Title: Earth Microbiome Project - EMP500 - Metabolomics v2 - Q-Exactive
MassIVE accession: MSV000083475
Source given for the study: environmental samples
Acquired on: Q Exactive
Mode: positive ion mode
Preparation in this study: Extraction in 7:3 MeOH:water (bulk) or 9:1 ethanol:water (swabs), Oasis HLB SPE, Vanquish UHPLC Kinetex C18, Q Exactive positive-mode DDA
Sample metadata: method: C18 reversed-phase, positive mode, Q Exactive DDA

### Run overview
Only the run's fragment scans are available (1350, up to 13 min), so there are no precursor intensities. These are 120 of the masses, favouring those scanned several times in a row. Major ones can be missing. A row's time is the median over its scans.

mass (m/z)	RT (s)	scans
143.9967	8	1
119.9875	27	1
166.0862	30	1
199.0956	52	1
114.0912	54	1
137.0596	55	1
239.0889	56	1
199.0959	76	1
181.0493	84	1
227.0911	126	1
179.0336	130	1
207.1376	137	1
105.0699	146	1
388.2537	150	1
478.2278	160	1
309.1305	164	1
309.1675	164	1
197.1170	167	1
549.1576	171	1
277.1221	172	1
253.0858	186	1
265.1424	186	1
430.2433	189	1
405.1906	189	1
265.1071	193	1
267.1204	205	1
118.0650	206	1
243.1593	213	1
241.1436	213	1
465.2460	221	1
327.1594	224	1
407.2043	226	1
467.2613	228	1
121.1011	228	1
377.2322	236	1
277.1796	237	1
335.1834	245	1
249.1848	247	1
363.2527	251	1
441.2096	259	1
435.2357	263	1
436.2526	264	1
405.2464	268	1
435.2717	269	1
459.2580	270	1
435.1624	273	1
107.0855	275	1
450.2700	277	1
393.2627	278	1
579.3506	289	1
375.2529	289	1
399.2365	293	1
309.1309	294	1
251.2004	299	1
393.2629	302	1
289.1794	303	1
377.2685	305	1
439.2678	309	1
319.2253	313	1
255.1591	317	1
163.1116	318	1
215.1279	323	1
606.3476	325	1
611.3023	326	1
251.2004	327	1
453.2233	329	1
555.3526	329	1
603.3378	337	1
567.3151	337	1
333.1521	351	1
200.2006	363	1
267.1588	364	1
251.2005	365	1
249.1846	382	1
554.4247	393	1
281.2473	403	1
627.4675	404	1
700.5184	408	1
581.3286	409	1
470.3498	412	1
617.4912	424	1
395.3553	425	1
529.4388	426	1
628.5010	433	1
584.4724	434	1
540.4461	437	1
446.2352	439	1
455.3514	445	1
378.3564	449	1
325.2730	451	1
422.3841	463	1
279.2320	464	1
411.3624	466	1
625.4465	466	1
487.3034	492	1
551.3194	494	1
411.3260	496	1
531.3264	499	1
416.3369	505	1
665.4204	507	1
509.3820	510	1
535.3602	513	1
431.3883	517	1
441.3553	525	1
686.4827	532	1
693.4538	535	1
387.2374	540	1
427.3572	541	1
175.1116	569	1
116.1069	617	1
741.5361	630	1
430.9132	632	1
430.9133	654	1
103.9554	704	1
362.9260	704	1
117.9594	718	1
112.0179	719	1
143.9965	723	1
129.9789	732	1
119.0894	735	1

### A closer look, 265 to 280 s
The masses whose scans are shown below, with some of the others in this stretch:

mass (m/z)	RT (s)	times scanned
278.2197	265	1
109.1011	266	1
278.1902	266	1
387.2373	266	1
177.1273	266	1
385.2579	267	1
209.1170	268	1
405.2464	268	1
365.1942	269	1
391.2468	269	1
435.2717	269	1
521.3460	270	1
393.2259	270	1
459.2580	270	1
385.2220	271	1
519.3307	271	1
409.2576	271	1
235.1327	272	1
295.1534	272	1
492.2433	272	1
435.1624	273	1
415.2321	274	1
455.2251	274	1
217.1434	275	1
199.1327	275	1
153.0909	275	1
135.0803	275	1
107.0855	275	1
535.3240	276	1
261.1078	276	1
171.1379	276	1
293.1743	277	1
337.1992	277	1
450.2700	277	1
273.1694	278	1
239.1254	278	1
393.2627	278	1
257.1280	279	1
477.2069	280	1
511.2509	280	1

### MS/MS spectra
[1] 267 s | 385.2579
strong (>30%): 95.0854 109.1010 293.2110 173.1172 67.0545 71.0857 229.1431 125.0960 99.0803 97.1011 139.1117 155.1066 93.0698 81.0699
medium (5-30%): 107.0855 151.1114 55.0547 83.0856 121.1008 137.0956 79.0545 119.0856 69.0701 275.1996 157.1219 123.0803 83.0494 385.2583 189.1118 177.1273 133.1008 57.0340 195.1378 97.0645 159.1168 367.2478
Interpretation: A weak lead: MG 18:3;O2, C21H36O6, [M+H]+. Estimated probability 0.61.
Peaks:
385.2583: C21H37O6+ (precursor)
367.2478: C21H35O5+ (H2O lost)
293.2110: C18H29O3+ (C3H8O3 lost)
275.1996: C18H27O2+
229.1431: C12H21O4+
195.1378: C12H19O2+
189.1118: C9H17O4+
177.1273: C12H17O+
173.1172: C9H17O3+
159.1168: C12H15+
157.1219: C9H17O2+
155.1066: C9H15O2+
151.1114: C10H15O+
139.1117: C9H15O+
137.0956: C9H13O+
133.1008: C10H13+
125.0960: C8H13O+
123.0803: C8H11O+
119.0856: C9H11+
109.1010: C8H13+
107.0855: C8H11+
99.0803: C6H11O+
97.1011: C7H13+
97.0645: C6H9O+
95.0854: C7H11+
93.0698: C7H9+
83.0856: C6H11+
83.0494: C5H7O+
81.0699: C6H9+
79.0545: C6H7+
71.0857: C5H11+
69.0701: C5H9+
67.0545: C5H7+
57.0340: C3H5O+
55.0547: C4H7+

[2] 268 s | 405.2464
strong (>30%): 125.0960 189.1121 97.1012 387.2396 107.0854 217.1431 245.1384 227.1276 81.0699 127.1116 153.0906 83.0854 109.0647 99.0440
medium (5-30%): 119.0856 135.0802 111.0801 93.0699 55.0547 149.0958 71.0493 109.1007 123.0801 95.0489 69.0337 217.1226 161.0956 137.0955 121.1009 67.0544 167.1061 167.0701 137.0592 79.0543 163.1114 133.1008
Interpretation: Tentative composition C20H37O8+.
Peaks:
245.1384: C12H21O5+
227.1276: C12H19O4+
217.1431: C11H21O4+
217.1226: C14H17O2+
189.1121: C9H17O4+
167.1061: C10H15O2+
167.0701: C9H11O3+
163.1114: C11H15O+
161.0956: C11H13O+
153.0906: C9H13O2+
149.0958: C10H13O+
137.0955: C9H13O+
137.0592: C8H9O2+
135.0802: C9H11O+
133.1008: C10H13+
127.1116: C8H15O+
125.0960: C8H13O+
123.0801: C8H11O+
119.0856: C9H11+
111.0801: C7H11O+
109.1007: C8H13+
109.0647: C7H9O+
107.0854: C8H11+
99.0440: C5H7O2+
97.1012: C7H13+
95.0489: C6H7O+
93.0699: C7H9+
83.0854: C6H11+
81.0699: C6H9+
79.0543: C6H7+
71.0493: C4H7O+
69.0337: C4H5O+
67.0544: C5H7+
55.0547: C4H7+

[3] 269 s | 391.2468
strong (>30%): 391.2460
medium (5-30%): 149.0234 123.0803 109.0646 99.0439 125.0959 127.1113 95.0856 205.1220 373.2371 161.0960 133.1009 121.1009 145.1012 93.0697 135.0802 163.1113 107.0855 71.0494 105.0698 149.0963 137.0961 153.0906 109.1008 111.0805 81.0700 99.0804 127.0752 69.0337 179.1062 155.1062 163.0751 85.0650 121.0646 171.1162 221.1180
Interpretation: Ion formula C23H35O5+; adduct and structure open. A better scan would help confirm this. Estimated probability 0.92.
Peaks:
391.2460: C23H35O5+ (precursor)
373.2371: C23H33O4+ (H2O lost)
221.1180: C13H17O3+
205.1220: C13H17O2+
179.1062: C11H15O2+
171.1162: C13H15+
163.1113: C11H15O+
163.0751: C10H11O2+
161.0960: C11H13O+
155.1062: C9H15O2+
153.0906: C9H13O2+
149.0963: C10H13O+
149.0234: C8H5O3+
145.1012: C11H13+
137.0961: C9H13O+
135.0802: C9H11O+
133.1009: C10H13+
127.1113: C8H15O+
127.0752: C7H11O2+
125.0959: C8H13O+
123.0803: C8H11O+
121.0646: C8H9O+
111.0805: C7H11O+
109.1008: C8H13+
109.0646: C7H9O+
107.0855: C8H11+
105.0698: C8H9+
99.0804: C6H11O+
99.0439: C5H7O2+
95.0856: C7H11+
93.0697: C7H9+
85.0650: C5H9O+
81.0700: C6H9+
71.0494: C4H7O+
69.0337: C4H5O+

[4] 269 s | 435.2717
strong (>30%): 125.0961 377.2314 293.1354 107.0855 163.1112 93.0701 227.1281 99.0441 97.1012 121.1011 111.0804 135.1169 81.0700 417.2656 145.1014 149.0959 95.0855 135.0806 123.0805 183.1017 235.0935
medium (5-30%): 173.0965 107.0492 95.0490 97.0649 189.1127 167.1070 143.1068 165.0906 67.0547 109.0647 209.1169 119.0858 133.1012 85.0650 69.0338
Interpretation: Ranked ion formulas (unconfirmed): C23H40NaO6+ 0.19. By mass alone: 167.1070 C10H15O2+, 163.1112 C11H15O+, 149.0959 C10H13O+, 145.1014 C11H13+, 143.1068 C8H15O2+, 135.1169 C10H15+, 135.0806 C9H11O+, 133.1012 C10H13+, 125.0961 C8H13O+, 123.0805 C8H11O+, 119.0858 C9H11+, 111.0804 C7H11O+, 109.0647 C7H9O+, 107.0855 C8H11+, 107.0492 C7H7O+, 99.0441 C5H7O2+, 97.1012 C7H13+, 97.0649 C6H9O+, 95.0855 C7H11+, 95.0490 C6H7O+, 93.0701 C7H9+, 85.0650 C5H9O+, 81.0700 C6H9+, 69.0338 C4H5O+, 67.0547 C5H7+.

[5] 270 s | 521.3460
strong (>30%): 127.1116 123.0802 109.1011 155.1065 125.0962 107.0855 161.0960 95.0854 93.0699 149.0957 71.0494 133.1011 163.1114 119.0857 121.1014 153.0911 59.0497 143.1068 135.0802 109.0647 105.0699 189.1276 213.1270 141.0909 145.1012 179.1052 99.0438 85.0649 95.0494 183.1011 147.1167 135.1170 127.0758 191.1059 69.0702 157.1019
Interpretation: Tentative composition C30H49O7+. Estimated probability 0.59.
Peaks:
213.1270: C15H17O+
191.1059: C12H15O2+
189.1276: C13H17O+
183.1011: C10H15O3+
163.1114: C11H15O+
161.0960: C11H13O+
157.1019: C12H13+
155.1065: C9H15O2+
153.0911: C9H13O2+
149.0957: C10H13O+
147.1167: C11H15+
145.1012: C11H13+
143.1068: C8H15O2+
141.0909: C8H13O2+
135.1170: C10H15+
135.0802: C9H11O+
133.1011: C10H13+
127.1116: C8H15O+
127.0758: C7H11O2+
125.0962: C8H13O+
123.0802: C8H11O+
119.0857: C9H11+
109.1011: C8H13+
109.0647: C7H9O+
107.0855: C8H11+
105.0699: C8H9+
99.0438: C5H7O2+
95.0854: C7H11+
95.0494: C6H7O+
93.0699: C7H9+
85.0649: C5H9O+
71.0494: C4H7O+
69.0702: C5H9+
59.0497: C3H7O+

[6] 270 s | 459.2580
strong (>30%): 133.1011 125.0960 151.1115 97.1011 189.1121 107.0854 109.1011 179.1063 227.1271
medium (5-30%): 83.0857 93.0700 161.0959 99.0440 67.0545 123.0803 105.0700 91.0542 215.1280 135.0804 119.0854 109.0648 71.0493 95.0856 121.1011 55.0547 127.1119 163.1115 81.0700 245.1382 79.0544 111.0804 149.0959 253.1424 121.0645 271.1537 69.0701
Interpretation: Tentative composition C23H39O9+. Estimated probability 0.83.
Peaks:
271.1537: C14H23O5+
253.1424: C14H21O4+
245.1382: C12H21O5+
227.1271: C12H19O4+
215.1280: C11H19O4+
189.1121: C9H17O4+
179.1063: C11H15O2+
163.1115: C11H15O+
161.0959: C11H13O+
151.1115: C10H15O+
149.0959: C10H13O+
135.0804: C9H11O+
133.1011: C10H13+
127.1119: C8H15O+
125.0960: C8H13O+
123.0803: C8H11O+
121.0645: C8H9O+
119.0854: C9H11+
111.0804: C7H11O+
109.1011: C8H13+
109.0648: C7H9O+
107.0854: C8H11+
105.0700: C8H9+
99.0440: C5H7O2+
97.1011: C7H13+
95.0856: C7H11+
93.0700: C7H9+
91.0542: C7H7+
83.0857: C6H11+
81.0700: C6H9+
79.0544: C6H7+
71.0493: C4H7O+
69.0701: C5H9+
67.0545: C5H7+
55.0547: C4H7+

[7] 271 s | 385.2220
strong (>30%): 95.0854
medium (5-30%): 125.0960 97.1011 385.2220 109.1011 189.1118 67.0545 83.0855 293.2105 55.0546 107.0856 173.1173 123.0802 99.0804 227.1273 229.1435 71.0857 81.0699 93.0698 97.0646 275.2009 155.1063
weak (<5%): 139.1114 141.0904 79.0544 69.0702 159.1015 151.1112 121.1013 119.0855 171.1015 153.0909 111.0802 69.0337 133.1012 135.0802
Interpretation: Tentative composition C20H33O7+. A better scan would help confirm this. Estimated probability 0.84.
Peaks:
385.2220: C20H33O7+ (precursor)
293.2105: C18H29O3+ (C2H4O4 lost)
275.2009: C18H27O2+
229.1435: C12H21O4+
227.1273: C12H19O4+
189.1118: C9H17O4+
173.1173: C9H17O3+
155.1063: C9H15O2+
141.0904: C8H13O2+
139.1114: C9H15O+
125.0960: C8H13O+
123.0802: C8H11O+
109.1011: C8H13+
107.0856: C8H11+
99.0804: C6H11O+
97.1011: C7H13+
97.0646: C6H9O+
95.0854: C7H11+
93.0698: C7H9+
83.0855: C6H11+
81.0699: C6H9+
79.0544: C6H7+
71.0857: C5H11+
69.0702: C5H9+
67.0545: C5H7+
55.0546: C4H7+

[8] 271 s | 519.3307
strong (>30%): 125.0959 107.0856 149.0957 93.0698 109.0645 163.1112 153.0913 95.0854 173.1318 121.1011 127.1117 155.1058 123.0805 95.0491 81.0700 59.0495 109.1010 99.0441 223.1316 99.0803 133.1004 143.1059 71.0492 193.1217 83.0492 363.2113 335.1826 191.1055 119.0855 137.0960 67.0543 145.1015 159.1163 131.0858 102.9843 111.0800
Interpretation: Tentative composition C30H47O7+. This ion alone may not settle the call. Estimated probability 0.73.
Peaks:
193.1217: C12H17O2+
191.1055: C12H15O2+
173.1318: C13H17+
163.1112: C11H15O+
159.1163: C12H15+
155.1058: C9H15O2+
153.0913: C9H13O2+
149.0957: C10H13O+
145.1015: C11H13+
143.1059: C8H15O2+
137.0960: C9H13O+
133.1004: C10H13+
131.0858: C10H11+
127.1117: C8H15O+
125.0959: C8H13O+
123.0805: C8H11O+
119.0855: C9H11+
111.0800: C7H11O+
109.1010: C8H13+
109.0645: C7H9O+
107.0856: C8H11+
99.0803: C6H11O+
99.0441: C5H7O2+
95.0854: C7H11+
95.0491: C6H7O+
93.0698: C7H9+
83.0492: C5H7O+
81.0700: C6H9+
71.0492: C4H7O+
67.0543: C5H7+
59.0495: C3H7O+

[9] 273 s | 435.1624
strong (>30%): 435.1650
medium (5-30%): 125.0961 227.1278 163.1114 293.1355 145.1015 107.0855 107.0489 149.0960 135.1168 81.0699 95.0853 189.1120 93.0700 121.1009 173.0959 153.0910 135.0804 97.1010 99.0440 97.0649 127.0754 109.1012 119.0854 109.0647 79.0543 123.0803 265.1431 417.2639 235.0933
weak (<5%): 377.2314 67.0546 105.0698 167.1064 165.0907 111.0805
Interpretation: Ranked ion formulas (unconfirmed): C20H28NaO9+ 0.35. By mass alone: 163.1114 C11H15O+, 153.0910 C9H13O2+, 149.0960 C10H13O+, 145.1015 C11H13+, 135.1168 C10H15+, 135.0804 C9H11O+, 127.0754 C7H11O2+, 125.0961 C8H13O+, 123.0803 C8H11O+, 119.0854 C9H11+, 111.0805 C7H11O+, 109.1012 C8H13+, 109.0647 C7H9O+, 107.0855 C8H11+, 107.0489 C7H7O+, 105.0698 C8H9+, 99.0440 C5H7O2+, 97.1010 C7H13+, 97.0649 C6H9O+, 95.0853 C7H11+, 93.0700 C7H9+, 81.0699 C6H9+, 79.0543 C6H7+, 67.0546 C5H7+.

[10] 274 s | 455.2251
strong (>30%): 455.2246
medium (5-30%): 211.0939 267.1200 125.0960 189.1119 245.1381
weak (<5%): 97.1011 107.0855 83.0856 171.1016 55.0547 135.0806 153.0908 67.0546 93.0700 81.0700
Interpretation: Tentative composition C21H36NaO9+.
Peaks:
455.2246: C21H36NaO9+ (precursor)
267.1200: C12H20NaO5+
245.1381: C12H21O5+
211.0939: C9H16NaO4+
189.1119: C9H17O4+
171.1016: C9H15O3+
125.0960: C8H13O+
107.0855: C8H11+
97.1011: C7H13+
83.0856: C6H11+

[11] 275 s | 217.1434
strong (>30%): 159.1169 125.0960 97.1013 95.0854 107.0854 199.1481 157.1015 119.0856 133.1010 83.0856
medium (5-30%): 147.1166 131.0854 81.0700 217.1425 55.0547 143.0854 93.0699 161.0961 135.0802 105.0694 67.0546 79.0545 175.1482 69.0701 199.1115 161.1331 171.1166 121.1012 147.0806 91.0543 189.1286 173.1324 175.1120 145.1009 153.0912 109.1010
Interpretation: C11H21O4+; most likely C11H20O4 as [M+H]+. No structure assigned. Estimated probability 0.92.
Peaks:
217.1425: C11H21O4+ (precursor)
153.0912: C9H13O2+
147.0806: C10H11O+
145.1009: C11H13+
135.0802: C9H11O+
133.1010: C10H13+
131.0854: C10H11+
125.0960: C8H13O+ (C3H8O3 lost)
119.0856: C9H11+
109.1010: C8H13+
107.0854: C8H11+
105.0694: C8H9+
97.1013: C7H13+
95.0854: C7H11+
93.0699: C7H9+
91.0543: C7H7+
83.0856: C6H11+
81.0700: C6H9+
79.0545: C6H7+
69.0701: C5H9+
67.0546: C5H7+
55.0547: C4H7+

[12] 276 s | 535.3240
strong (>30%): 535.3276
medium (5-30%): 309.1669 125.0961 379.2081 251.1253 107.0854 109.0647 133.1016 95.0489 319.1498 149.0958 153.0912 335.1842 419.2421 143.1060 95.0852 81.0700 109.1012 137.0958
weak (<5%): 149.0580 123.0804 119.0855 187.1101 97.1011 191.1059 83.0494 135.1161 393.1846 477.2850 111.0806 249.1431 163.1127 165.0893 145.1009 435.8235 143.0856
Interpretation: By mass alone: 153.0912 C9H13O2+, 149.0958 C10H13O+, 145.1009 C11H13+, 143.0856 C11H11+, 137.0958 C9H13O+, 133.1016 C10H13+, 125.0961 C8H13O+, 123.0804 C8H11O+, 119.0855 C9H11+, 111.0806 C7H11O+, 109.1012 C8H13+, 109.0647 C7H9O+, 107.0854 C8H11+, 97.1011 C7H13+, 95.0852 C7H11+, 95.0489 C6H7O+, 83.0494 C5H7O+, 81.0700 C6H9+.

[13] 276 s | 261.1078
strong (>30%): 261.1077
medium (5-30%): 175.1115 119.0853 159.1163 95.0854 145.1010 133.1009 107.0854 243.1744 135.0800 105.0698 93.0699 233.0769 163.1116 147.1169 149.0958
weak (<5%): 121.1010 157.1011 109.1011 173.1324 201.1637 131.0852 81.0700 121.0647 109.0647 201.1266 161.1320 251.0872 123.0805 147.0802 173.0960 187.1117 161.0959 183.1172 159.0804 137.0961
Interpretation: Comes out with scan 11, and the two masses fit one molecule, C11H20O4, as [M+H]+ there and [M+2Na-H]+ here. Without that clue: Tentative composition C10H17N2O6+. This spectrum alone may not be enough to confirm it.

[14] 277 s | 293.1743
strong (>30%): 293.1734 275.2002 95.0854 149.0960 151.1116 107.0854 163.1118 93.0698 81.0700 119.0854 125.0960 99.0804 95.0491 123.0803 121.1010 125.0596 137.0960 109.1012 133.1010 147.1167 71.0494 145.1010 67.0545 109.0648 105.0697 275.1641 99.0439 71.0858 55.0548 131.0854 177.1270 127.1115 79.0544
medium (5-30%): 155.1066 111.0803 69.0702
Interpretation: Ion formula C17H25O4+; adduct and structure open. Possibly formed in the source. Estimated probability 0.99.
Peaks:
293.1734: C17H25O4+ (precursor)
275.1641: C17H23O3+ (H2O lost)
177.1270: C12H17O+
163.1118: C11H15O+
155.1066: C9H15O2+
151.1116: C10H15O+
149.0960: C10H13O+
147.1167: C11H15+
145.1010: C11H13+
137.0960: C9H13O+
133.1010: C10H13+
131.0854: C10H11+
127.1115: C8H15O+
125.0960: C8H13O+
125.0596: C7H9O2+
123.0803: C8H11O+
119.0854: C9H11+
111.0803: C7H11O+
109.1012: C8H13+
109.0648: C7H9O+
107.0854: C8H11+
105.0697: C8H9+
99.0804: C6H11O+
99.0439: C5H7O2+
95.0854: C7H11+
95.0491: C6H7O+
93.0698: C7H9+
81.0700: C6H9+
79.0544: C6H7+
71.0858: C5H11+
71.0494: C4H7O+
69.0702: C5H9+
67.0545: C5H7+
55.0548: C4H7+

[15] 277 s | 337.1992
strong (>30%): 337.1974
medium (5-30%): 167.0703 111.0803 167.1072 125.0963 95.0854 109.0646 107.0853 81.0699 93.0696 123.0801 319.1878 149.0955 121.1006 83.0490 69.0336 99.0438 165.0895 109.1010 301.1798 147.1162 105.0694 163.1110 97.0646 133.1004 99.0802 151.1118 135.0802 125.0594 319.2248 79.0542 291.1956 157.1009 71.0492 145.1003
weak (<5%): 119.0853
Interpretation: Precursor loses H2O to 319.1878. By mass alone: 167.0703 C9H11O3+, 157.1009 C12H13+, 151.1118 C10H15O+, 149.0955 C10H13O+, 147.1162 C11H15+, 135.0802 C9H11O+, 125.0963 C8H13O+, 125.0594 C7H9O2+, 123.0801 C8H11O+, 119.0853 C9H11+, 111.0803 C7H11O+, 109.1010 C8H13+, 109.0646 C7H9O+, 107.0853 C8H11+, 105.0694 C8H9+, 99.0802 C6H11O+, 99.0438 C5H7O2+, 97.0646 C6H9O+, 95.0854 C7H11+, 93.0696 C7H9+, 83.0490 C5H7O+, 81.0699 C6H9+, 79.0542 C6H7+, 71.0492 C4H7O+, 69.0336 C4H5O+.

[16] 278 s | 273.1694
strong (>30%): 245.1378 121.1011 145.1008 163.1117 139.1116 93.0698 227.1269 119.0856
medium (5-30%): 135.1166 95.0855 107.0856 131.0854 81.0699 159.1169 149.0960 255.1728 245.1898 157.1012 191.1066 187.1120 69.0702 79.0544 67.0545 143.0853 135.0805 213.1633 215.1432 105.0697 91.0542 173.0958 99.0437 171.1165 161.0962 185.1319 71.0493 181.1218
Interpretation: C14H25O5+; most likely C14H24O5 as [M+H]+. No structure assigned. Estimated probability 0.86.
Peaks:
245.1378: C12H21O5+ (C2H4 lost)
227.1269: C12H19O4+ (C2H6O lost)
191.1066: C12H15O2+
187.1120: C13H15O+
181.1218: C11H17O2+ (C3H8O3 lost)
173.0958: C12H13O+
171.1165: C13H15+
163.1117: C11H15O+
161.0962: C11H13O+
159.1169: C12H15+
157.1012: C12H13+
149.0960: C10H13O+
145.1008: C11H13+
143.0853: C11H11+
139.1116: C9H15O+
135.1166: C10H15+
135.0805: C9H11O+
131.0854: C10H11+
119.0856: C9H11+
107.0856: C8H11+
105.0697: C8H9+
99.0437: C5H7O2+
95.0855: C7H11+
93.0698: C7H9+
91.0542: C7H7+
81.0699: C6H9+
79.0544: C6H7+
71.0493: C4H7O+
69.0702: C5H9+
67.0545: C5H7+

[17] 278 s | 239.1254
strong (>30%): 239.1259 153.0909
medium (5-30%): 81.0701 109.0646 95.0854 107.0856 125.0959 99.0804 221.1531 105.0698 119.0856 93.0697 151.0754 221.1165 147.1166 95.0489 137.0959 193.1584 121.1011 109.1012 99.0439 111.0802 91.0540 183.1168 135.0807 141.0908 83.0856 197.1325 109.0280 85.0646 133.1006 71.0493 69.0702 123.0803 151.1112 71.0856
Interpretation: Appears at about the same time as scan 11, and the two masses fit one molecule, C11H20O4, as [M+H]+ there and [M+Na]+ here. The ion is then C11H20NaO4+.
Peaks:
239.1259: C11H20NaO4+ (precursor)
153.0909: C9H13O2+
151.1112: C10H15O+
151.0754: C9H11O2+
147.1166: C11H15+
141.0908: C8H13O2+ (C3H7NaO2 lost)
137.0959: C9H13O+
135.0807: C9H11O+
133.1006: C10H13+
125.0959: C8H13O+
123.0803: C8H11O+
119.0856: C9H11+
111.0802: C7H11O+
109.1012: C8H13+
109.0646: C7H9O+
109.0280: C6H5O2+
107.0856: C8H11+
105.0698: C8H9+
99.0804: C6H11O+
99.0439: C5H7O2+
95.0854: C7H11+
95.0489: C6H7O+
93.0697: C7H9+
91.0540: C7H7+
85.0646: C5H9O+
83.0856: C6H11+
81.0701: C6H9+
71.0856: C5H11+
71.0493: C4H7O+
69.0702: C5H9+

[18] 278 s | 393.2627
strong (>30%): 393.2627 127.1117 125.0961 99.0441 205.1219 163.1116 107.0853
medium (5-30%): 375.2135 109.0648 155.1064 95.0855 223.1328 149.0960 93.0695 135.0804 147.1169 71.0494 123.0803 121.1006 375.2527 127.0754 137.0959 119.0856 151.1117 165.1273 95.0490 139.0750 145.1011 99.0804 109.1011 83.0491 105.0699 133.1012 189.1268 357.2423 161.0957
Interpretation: Ion formula C23H37O5+; adduct and structure open. A better scan would help confirm this. Estimated probability 0.95.
Peaks:
393.2627: C23H37O5+ (precursor)
375.2527: C23H35O4+ (H2O lost)
357.2423: C23H33O3+ (2 H2O lost)
223.1328: C13H19O3+
205.1219: C13H17O2+
189.1268: C13H17O+
165.1273: C11H17O+
163.1116: C11H15O+
161.0957: C11H13O+
155.1064: C9H15O2+
151.1117: C10H15O+
149.0960: C10H13O+
147.1169: C11H15+
145.1011: C11H13+
139.0750: C8H11O2+
137.0959: C9H13O+
135.0804: C9H11O+
133.1012: C10H13+
127.1117: C8H15O+
127.0754: C7H11O2+
125.0961: C8H13O+
123.0803: C8H11O+
119.0856: C9H11+
109.1011: C8H13+
109.0648: C7H9O+
107.0853: C8H11+
105.0699: C8H9+
99.0804: C6H11O+
99.0441: C5H7O2+
95.0855: C7H11+
95.0490: C6H7O+
93.0695: C7H9+
83.0491: C5H7O+
71.0494: C4H7O+

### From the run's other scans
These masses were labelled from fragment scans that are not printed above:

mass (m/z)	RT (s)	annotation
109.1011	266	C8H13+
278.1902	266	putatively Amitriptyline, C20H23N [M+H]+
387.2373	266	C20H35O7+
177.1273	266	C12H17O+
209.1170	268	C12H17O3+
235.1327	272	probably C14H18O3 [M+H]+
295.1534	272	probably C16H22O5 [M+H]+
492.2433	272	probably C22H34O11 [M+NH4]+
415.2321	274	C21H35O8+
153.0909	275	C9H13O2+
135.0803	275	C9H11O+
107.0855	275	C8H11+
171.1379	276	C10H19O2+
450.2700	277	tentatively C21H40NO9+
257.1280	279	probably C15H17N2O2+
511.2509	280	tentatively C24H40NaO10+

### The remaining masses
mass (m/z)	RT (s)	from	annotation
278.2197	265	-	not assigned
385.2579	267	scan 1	tentatively MG 18:3;O2, C21H36O6 [M+H]+
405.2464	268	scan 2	tentatively C20H37O8+
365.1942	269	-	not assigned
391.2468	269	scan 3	probably C23H35O5+
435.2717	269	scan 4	not assigned
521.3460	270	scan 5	tentatively C30H49O7+
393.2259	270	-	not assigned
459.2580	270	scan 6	tentatively C23H39O9+
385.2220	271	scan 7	tentatively C20H33O7+
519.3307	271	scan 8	tentatively C30H47O7+
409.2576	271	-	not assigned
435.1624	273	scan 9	not assigned
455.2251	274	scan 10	tentatively C21H36NaO9+
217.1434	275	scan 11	probably C11H20O4 [M+H]+
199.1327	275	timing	probably [M+H-H2O]+ of the molecule that gives 217.1434 (C11H20O4)
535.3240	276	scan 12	not assigned
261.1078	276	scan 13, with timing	tentatively C10H17N2O6+, though it may just be [M+2Na-H]+ of the molecule that gives 217.1434 (C11H20O4)
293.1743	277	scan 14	C17H25O4+
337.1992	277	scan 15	not assigned
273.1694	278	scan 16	probably C14H24O5 [M+H]+
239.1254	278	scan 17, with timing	probably [M+Na]+ of the molecule that gives 217.1434 (C11H20O4)
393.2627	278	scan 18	probably C23H37O5+
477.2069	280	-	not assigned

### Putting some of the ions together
- At 275 s, 3 masses probably come from one molecule, C11H20O4: 217.1434 [M+H]+, 239.1254 [M+Na]+ and 199.1327 [M+H-H2O]+.